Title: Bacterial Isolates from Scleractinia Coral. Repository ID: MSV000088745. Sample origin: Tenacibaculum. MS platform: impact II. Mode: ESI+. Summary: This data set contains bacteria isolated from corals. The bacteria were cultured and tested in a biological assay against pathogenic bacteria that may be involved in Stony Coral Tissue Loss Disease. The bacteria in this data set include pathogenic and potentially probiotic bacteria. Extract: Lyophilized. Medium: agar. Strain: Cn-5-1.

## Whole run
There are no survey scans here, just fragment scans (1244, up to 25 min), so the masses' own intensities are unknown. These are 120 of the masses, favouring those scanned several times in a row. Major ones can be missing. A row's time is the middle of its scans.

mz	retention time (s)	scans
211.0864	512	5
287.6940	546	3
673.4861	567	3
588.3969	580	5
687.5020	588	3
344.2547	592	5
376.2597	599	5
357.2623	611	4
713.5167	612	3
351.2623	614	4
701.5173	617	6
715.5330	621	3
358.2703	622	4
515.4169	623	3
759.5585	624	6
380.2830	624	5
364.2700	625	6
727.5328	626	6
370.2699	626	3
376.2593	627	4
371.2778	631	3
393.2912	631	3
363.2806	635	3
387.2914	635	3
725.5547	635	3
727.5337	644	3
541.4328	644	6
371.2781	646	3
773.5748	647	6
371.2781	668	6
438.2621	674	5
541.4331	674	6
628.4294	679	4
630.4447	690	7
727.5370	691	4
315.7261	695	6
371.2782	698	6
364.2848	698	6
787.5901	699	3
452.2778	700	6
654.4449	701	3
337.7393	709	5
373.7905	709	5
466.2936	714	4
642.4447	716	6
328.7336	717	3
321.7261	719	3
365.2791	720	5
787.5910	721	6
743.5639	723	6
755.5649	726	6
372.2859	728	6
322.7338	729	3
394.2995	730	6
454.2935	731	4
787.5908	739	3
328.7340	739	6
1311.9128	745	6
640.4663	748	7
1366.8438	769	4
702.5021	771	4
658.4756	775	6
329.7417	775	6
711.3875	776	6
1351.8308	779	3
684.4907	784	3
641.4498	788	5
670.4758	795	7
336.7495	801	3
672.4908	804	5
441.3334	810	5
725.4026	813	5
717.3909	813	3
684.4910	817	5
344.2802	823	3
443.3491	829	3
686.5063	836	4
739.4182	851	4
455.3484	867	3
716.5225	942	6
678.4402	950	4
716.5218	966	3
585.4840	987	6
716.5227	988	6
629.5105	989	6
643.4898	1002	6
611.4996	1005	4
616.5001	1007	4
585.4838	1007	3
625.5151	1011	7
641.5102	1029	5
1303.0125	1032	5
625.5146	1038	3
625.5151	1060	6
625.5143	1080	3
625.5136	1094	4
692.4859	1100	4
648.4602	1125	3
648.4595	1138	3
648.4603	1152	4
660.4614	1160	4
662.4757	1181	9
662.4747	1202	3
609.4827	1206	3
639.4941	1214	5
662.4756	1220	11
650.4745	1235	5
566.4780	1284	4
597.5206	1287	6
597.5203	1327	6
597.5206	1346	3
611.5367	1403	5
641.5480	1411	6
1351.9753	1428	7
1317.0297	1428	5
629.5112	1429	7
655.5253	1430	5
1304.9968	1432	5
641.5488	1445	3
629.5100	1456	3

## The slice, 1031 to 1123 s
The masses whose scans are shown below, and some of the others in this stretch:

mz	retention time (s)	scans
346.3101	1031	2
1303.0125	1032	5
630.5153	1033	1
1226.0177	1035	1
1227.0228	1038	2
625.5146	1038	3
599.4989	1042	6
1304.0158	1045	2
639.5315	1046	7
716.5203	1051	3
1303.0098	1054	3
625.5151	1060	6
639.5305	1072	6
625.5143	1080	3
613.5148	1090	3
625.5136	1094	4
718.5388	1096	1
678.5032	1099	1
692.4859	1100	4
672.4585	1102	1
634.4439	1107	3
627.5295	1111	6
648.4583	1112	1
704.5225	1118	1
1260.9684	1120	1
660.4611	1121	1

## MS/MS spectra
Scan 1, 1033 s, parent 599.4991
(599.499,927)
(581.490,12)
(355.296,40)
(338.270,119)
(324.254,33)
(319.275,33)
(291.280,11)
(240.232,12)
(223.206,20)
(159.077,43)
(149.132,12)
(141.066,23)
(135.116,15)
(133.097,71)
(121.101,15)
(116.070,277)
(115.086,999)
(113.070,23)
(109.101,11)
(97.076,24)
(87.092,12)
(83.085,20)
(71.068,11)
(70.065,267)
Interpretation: C34H67N2O6+; most likely C34H66N2O6 as [M+H]+. No structure assigned. (p = 0.89). Class: Carboxylic acids and derivatives.
Peak formulas, by exact mass:
- 70.065 C4H8N+
- 115.086 C5H11N2O+
- 116.070 C5H10NO2+
- 133.097 C5H13N2O2+
- 159.077 C6H11N2O3+
- 338.270 C20H36NO3+
- 599.499 C34H67N2O6+ precursor

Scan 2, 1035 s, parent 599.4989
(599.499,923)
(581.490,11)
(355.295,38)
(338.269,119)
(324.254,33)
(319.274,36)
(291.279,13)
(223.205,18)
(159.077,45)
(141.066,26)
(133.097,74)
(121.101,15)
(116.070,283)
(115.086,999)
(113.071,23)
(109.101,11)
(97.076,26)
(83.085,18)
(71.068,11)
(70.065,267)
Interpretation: C34H67N2O6+; most likely C34H66N2O6 as [M+H]+. No structure assigned. (p = 0.89).
Peak formulas, by exact mass:
- 70.065 C4H8N+
- 115.086 C5H11N2O+
- 116.070 C5H10NO2+
- 133.097 C5H13N2O2+
- 159.077 C6H11N2O3+
- 338.269 C20H36NO3+
- 599.499 C34H67N2O6+ precursor

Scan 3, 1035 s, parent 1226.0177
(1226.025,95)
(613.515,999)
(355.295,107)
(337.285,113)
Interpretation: Tentative composition C70H137N4O12+. This ion alone may not settle the call. Much of the strong signal is not assigned to this ion.

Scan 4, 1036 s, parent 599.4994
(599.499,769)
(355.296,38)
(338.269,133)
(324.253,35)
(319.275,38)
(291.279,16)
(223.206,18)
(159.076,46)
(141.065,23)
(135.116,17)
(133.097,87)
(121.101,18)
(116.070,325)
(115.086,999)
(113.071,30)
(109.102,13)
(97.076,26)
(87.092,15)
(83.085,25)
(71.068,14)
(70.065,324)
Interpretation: C34H67N2O6+; most likely C34H66N2O6 as [M+H]+. No structure assigned. (p = 0.89).
Peak formulas, by exact mass:
- 70.065 C4H8N+
- 115.086 C5H11N2O+
- 116.070 C5H10NO2+
- 133.097 C5H13N2O2+
- 159.076 C6H11N2O3+
- 338.269 C20H36NO3+
- 599.499 C34H67N2O6+ precursor

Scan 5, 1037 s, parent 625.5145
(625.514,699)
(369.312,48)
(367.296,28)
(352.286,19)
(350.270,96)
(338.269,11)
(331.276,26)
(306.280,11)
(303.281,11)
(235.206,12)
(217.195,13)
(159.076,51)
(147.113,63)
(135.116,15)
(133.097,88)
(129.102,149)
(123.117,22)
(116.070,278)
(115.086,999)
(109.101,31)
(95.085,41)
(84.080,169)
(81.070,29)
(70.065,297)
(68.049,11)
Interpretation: C36H69N2O6+; most likely C36H68N2O6 as [M+H]+. No structure assigned. (p = 0.88).
Peak formulas, by exact mass:
- 70.065 C4H8N+
- 84.080 C5H10N+
- 95.085 C7H11+
- 115.086 C5H11N2O+
- 116.070 C5H10NO2+
- 129.102 C6H13N2O+
- 133.097 C5H13N2O2+
- 147.113 C6H15N2O2+
- 159.076 C6H11N2O3+
- 350.270 C21H36NO3+
- 369.312 C21H41N2O3+
- 625.514 C36H69N2O6+ precursor

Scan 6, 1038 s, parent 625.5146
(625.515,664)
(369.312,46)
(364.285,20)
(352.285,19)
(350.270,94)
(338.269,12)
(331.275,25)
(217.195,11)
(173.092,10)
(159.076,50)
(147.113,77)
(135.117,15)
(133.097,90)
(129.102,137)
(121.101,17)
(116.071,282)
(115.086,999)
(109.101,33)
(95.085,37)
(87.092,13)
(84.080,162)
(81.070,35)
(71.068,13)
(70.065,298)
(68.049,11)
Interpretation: C36H69N2O6+; most likely C36H68N2O6 as [M+H]+. No structure assigned. (p = 0.88).
Peak formulas, by exact mass:
- 70.065 C4H8N+
- 84.080 C5H10N+
- 115.086 C5H11N2O+
- 116.071 C5H10NO2+
- 129.102 C6H13N2O+
- 133.097 C5H13N2O2+
- 147.113 C6H15N2O2+
- 159.076 C6H11N2O3+
- 350.270 C21H36NO3+
- 369.312 C21H41N2O3+
- 625.515 C36H69N2O6+ precursor

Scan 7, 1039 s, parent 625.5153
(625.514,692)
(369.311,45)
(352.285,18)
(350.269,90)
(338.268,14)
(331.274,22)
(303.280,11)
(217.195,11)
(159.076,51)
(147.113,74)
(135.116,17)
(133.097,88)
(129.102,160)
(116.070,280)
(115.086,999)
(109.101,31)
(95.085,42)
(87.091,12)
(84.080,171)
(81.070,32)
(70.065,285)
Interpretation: C36H69N2O6+; most likely C36H68N2O6 as [M+H]+. No structure assigned. (p = 0.89). Class: Carboxylic acids and derivatives.
Peak formulas, by exact mass:
- 70.065 C4H8N+
- 84.080 C5H10N+
- 95.085 C7H11+
- 115.086 C5H11N2O+
- 116.070 C5H10NO2+
- 129.102 C6H13N2O+
- 133.097 C5H13N2O2+
- 147.113 C6H15N2O2+
- 159.076 C6H11N2O3+
- 350.269 C21H36NO3+
- 369.311 C21H41N2O3+
- 625.514 C36H69N2O6+ precursor

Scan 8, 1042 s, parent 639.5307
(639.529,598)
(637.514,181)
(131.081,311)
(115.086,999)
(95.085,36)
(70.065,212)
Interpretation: C37H71N2O6+; most likely C37H70N2O6 as [M+H]+. No structure assigned. This scan alone may not settle the call. (p = 0.85).
Peak formulas, by exact mass:
- 70.065 C4H8N+
- 115.086 C5H11N2O+
- 131.081 C5H11N2O2+
- 639.529 C37H71N2O6+ precursor

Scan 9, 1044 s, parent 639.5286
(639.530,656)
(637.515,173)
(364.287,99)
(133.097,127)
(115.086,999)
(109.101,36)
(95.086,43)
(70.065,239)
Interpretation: C37H71N2O6+; most likely C37H70N2O6 as [M+H]+. No structure assigned. (p = 0.91).
Peak formulas, by exact mass:
- 70.065 C4H8N+
- 95.086 C7H11+
- 115.086 C5H11N2O+
- 133.097 C5H13N2O2+
- 639.530 C37H71N2O6+ precursor

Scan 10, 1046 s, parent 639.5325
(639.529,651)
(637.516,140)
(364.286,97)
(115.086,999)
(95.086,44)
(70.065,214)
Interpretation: C37H71N2O6+; most likely C37H70N2O6 as [M+H]+. No structure assigned. This scan alone may not settle the call. (p = 0.84).
Peak formulas, by exact mass:
- 70.065 C4H8N+
- 95.086 C7H11+
- 115.086 C5H11N2O+
- 364.286 C22H38NO3+
- 639.529 C37H71N2O6+ precursor

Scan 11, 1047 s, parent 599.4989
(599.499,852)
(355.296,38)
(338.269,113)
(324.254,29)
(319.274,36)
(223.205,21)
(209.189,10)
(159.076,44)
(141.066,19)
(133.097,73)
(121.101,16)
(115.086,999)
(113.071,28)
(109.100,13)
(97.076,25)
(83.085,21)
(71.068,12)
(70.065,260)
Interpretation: C34H67N2O6+; most likely C34H66N2O6 as [M+H]+. No structure assigned. (p = 0.89).
Peak formulas, by exact mass:
- 70.065 C4H8N+
- 115.086 C5H11N2O+
- 133.097 C5H13N2O2+
- 159.076 C6H11N2O3+
- 338.269 C20H36NO3+
- 599.499 C34H67N2O6+ precursor

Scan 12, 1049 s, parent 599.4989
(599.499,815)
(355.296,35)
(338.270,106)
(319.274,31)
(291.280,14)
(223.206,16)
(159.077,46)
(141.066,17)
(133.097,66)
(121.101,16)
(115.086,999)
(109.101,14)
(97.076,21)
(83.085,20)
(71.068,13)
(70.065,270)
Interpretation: C34H67N2O6+; most likely C34H66N2O6 as [M+H]+. No structure assigned. (p = 0.89).
Peak formulas, by exact mass:
- 70.065 C4H8N+
- 115.086 C5H11N2O+
- 133.097 C5H13N2O2+
- 159.077 C6H11N2O3+
- 338.270 C20H36NO3+
- 599.499 C34H67N2O6+ precursor

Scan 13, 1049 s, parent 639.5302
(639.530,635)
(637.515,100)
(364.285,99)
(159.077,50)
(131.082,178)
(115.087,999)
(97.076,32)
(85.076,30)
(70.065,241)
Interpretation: C37H71N2O6+; most likely C37H70N2O6 as [M+H]+. No structure assigned. (p = 0.89).
Peak formulas, by exact mass:
- 70.065 C4H8N+
- 115.087 C5H11N2O+
- 131.082 C5H11N2O2+
- 364.285 C22H38NO3+
- 639.530 C37H71N2O6+ precursor

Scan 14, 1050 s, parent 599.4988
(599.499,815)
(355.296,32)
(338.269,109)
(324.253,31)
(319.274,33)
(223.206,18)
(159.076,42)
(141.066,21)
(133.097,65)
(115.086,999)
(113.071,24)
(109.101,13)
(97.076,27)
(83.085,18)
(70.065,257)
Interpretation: C34H67N2O6+; most likely C34H66N2O6 as [M+H]+. No structure assigned. (p = 0.89).
Peak formulas, by exact mass:
- 70.065 C4H8N+
- 115.086 C5H11N2O+
- 133.097 C5H13N2O2+
- 159.076 C6H11N2O3+
- 338.269 C20H36NO3+
- 599.499 C34H67N2O6+ precursor

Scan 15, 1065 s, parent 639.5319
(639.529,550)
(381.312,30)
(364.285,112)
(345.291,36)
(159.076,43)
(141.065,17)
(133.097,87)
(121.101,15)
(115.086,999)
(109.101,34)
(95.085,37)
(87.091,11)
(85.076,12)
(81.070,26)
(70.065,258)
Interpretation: C37H71N2O6+; most likely C37H70N2O6 as [M+H]+. No structure assigned. (p = 0.92).
Peak formulas, by exact mass:
- 70.065 C4H8N+
- 115.086 C5H11N2O+
- 133.097 C5H13N2O2+
- 159.076 C6H11N2O3+
- 364.285 C22H38NO3+
- 639.529 C37H71N2O6+ precursor

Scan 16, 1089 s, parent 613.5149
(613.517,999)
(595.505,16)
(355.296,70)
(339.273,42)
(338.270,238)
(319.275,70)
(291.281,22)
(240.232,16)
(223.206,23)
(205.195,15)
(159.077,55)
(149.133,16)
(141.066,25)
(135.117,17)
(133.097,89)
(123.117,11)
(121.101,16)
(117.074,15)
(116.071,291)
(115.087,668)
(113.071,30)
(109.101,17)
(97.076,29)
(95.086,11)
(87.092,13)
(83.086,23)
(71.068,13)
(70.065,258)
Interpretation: C35H69N2O6+; most likely C35H68N2O6 as [M+H]+. No structure assigned. (p = 0.99).
Peak formulas, by exact mass:
- 70.065 C4H8N+
- 97.076 C5H9N2+
- 113.071 C5H9N2O+
- 115.087 C5H11N2O+
- 116.071 C5H10NO2+
- 133.097 C5H13N2O2+
- 159.077 C6H11N2O3+
- 319.275 C20H35N2O+
- 338.270 C20H36NO3+
- 355.296 C20H39N2O3+
- 613.517 C35H69N2O6+ precursor
Chance of each structure for C35H68N2O6 [M+H]+:
- 0.17 CC(C)CCCCCCCCCC(O)CC(=O)OC(CCCCCCCCCC(C)C)CC(=O)NC(CCCN)C(=O)O (in silico)
- 0.83 not listed

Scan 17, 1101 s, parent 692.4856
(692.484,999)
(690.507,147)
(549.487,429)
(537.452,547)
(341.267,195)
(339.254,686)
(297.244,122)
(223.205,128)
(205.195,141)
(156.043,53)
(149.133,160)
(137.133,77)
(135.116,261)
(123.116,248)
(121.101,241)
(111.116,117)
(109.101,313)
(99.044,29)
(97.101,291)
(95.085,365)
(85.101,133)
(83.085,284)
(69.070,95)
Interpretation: A weak lead: PS O-30:1, C36H70NO9P, [M+H]+. (p = 0.63).
Peak formulas, by exact mass:
- 69.070 C5H9+
- 83.085 C6H11+
- 85.101 C6H13+
- 95.085 C7H11+
- 97.101 C7H13+
- 99.044 C5H7O2+
- 109.101 C8H13+
- 111.116 C8H15+
- 121.101 C9H13+
- 123.116 C9H15+
- 135.116 C10H15+
- 137.133 C10H17+
- 149.133 C11H17+
- 156.043 C3H11NO4P+
- 205.195 C15H25+
- 223.205 C15H27O+
- 339.254 C20H35O4+
- 341.267 C20H37O4+
- 537.452 C33H61O5+
- 549.487 C35H65O4+
- 692.484 C36H71NO9P+ precursor

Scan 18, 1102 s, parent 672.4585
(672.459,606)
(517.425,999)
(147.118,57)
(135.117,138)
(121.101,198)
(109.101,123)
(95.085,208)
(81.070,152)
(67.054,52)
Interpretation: Composition C36H67NO8P+; not identified further. (p = 0.94).
Peak formulas, by exact mass:
- 67.054 C5H7+
- 81.070 C6H9+
- 95.085 C7H11+
- 109.101 C8H13+
- 121.101 C9H13+
- 135.117 C10H15+
- 147.118 C11H15+
- 517.425 C33H57O4+
- 672.459 C36H67NO8P+ precursor

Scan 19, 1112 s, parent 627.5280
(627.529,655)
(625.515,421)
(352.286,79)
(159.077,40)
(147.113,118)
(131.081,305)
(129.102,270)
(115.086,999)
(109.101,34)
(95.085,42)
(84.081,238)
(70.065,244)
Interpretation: Tentative composition C36H71N2O6+. (p = 0.51).
Peak formulas, by exact mass:
- 70.065 C4H8N+
- 84.081 C5H10N+
- 95.085 C7H11+
- 115.086 C5H11N2O+
- 129.102 C6H13N2O+
- 131.081 C5H11N2O2+
- 147.113 C6H15N2O2+
- 159.077 C6H11N2O3+
- 352.286 C21H38NO3+
- 627.529 C36H71N2O6+ precursor

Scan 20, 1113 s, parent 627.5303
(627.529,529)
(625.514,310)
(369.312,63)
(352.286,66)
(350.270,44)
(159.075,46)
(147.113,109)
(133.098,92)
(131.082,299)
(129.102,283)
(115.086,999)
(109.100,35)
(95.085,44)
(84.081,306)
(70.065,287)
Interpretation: Tentative composition C36H71N2O6+. (p = 0.51).
Peak formulas, by exact mass:
- 70.065 C4H8N+
- 84.081 C5H10N+
- 95.085 C7H11+
- 115.086 C5H11N2O+
- 129.102 C6H13N2O+
- 131.082 C5H11N2O2+
- 133.098 C5H13N2O2+
- 147.113 C6H15N2O2+
- 159.075 C6H11N2O3+
- 352.286 C21H38NO3+
- 369.312 C21H41N2O3+
- 627.529 C36H71N2O6+ precursor

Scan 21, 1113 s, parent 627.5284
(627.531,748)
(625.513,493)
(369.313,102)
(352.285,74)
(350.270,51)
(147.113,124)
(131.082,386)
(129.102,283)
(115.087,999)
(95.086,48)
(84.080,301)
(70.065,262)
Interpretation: Tentative composition C36H71N2O6+. (p = 0.51).
Peak formulas, by exact mass:
- 70.065 C4H8N+
- 84.080 C5H10N+
- 95.086 C7H11+
- 115.087 C5H11N2O+
- 129.102 C6H13N2O+
- 131.082 C5H11N2O2+
- 147.113 C6H15N2O2+
- 352.285 C21H38NO3+
- 369.313 C21H41N2O3+
- 627.531 C36H71N2O6+ precursor

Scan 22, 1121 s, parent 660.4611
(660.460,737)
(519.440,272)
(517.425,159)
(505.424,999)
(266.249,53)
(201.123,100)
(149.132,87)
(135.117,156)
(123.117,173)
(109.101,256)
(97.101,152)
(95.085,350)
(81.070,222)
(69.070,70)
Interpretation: Tentative composition C37H67KNO6+. This ion alone may not settle the call. (p = 0.87).
Peak formulas, by exact mass:
- 69.070 C5H9+
- 81.070 C6H9+
- 95.085 C7H11+
- 97.101 C7H13+
- 109.101 C8H13+
- 123.117 C9H15+
- 135.117 C10H15+
- 149.132 C11H17+
- 266.249 C17H32NO+
- 505.424 C32H57O4+
- 517.425 C33H57O4+
- 519.440 C33H59O4+
- 660.460 C37H67KNO6+ precursor

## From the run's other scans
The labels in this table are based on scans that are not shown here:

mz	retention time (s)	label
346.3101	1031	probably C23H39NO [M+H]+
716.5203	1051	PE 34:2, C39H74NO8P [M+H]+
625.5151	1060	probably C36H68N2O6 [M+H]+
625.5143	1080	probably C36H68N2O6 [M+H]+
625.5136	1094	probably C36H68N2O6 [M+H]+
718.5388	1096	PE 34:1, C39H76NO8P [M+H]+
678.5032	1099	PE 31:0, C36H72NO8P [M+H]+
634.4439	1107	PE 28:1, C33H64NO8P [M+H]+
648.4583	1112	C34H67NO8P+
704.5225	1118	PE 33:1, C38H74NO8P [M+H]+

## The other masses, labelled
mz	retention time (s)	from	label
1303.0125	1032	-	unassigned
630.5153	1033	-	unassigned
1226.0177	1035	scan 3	tentatively C70H137N4O12+ (the spectrum may be mixed)
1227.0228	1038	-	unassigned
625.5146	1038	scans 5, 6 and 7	probably C36H68N2O6 [M+H]+
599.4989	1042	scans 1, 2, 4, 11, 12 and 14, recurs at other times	probably C34H66N2O6 [M+H]+ (perhaps background, or a peak's tail)
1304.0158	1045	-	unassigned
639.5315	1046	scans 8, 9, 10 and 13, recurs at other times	probably C37H70N2O6 [M+H]+ (perhaps background, or a peak's tail)
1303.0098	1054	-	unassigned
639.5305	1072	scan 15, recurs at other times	probably C37H70N2O6 [M+H]+ (perhaps background, or a peak's tail)
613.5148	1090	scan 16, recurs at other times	probably C35H68N2O6 [M+H]+ (perhaps background, or a peak's tail)
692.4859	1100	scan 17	tentatively PS O-30:1, C36H70NO9P [M+H]+
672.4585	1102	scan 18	C36H67NO8P+
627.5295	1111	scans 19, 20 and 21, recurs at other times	tentatively C36H71N2O6+ (perhaps background, or a peak's tail)
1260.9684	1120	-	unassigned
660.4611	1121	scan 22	tentatively C37H67KNO6+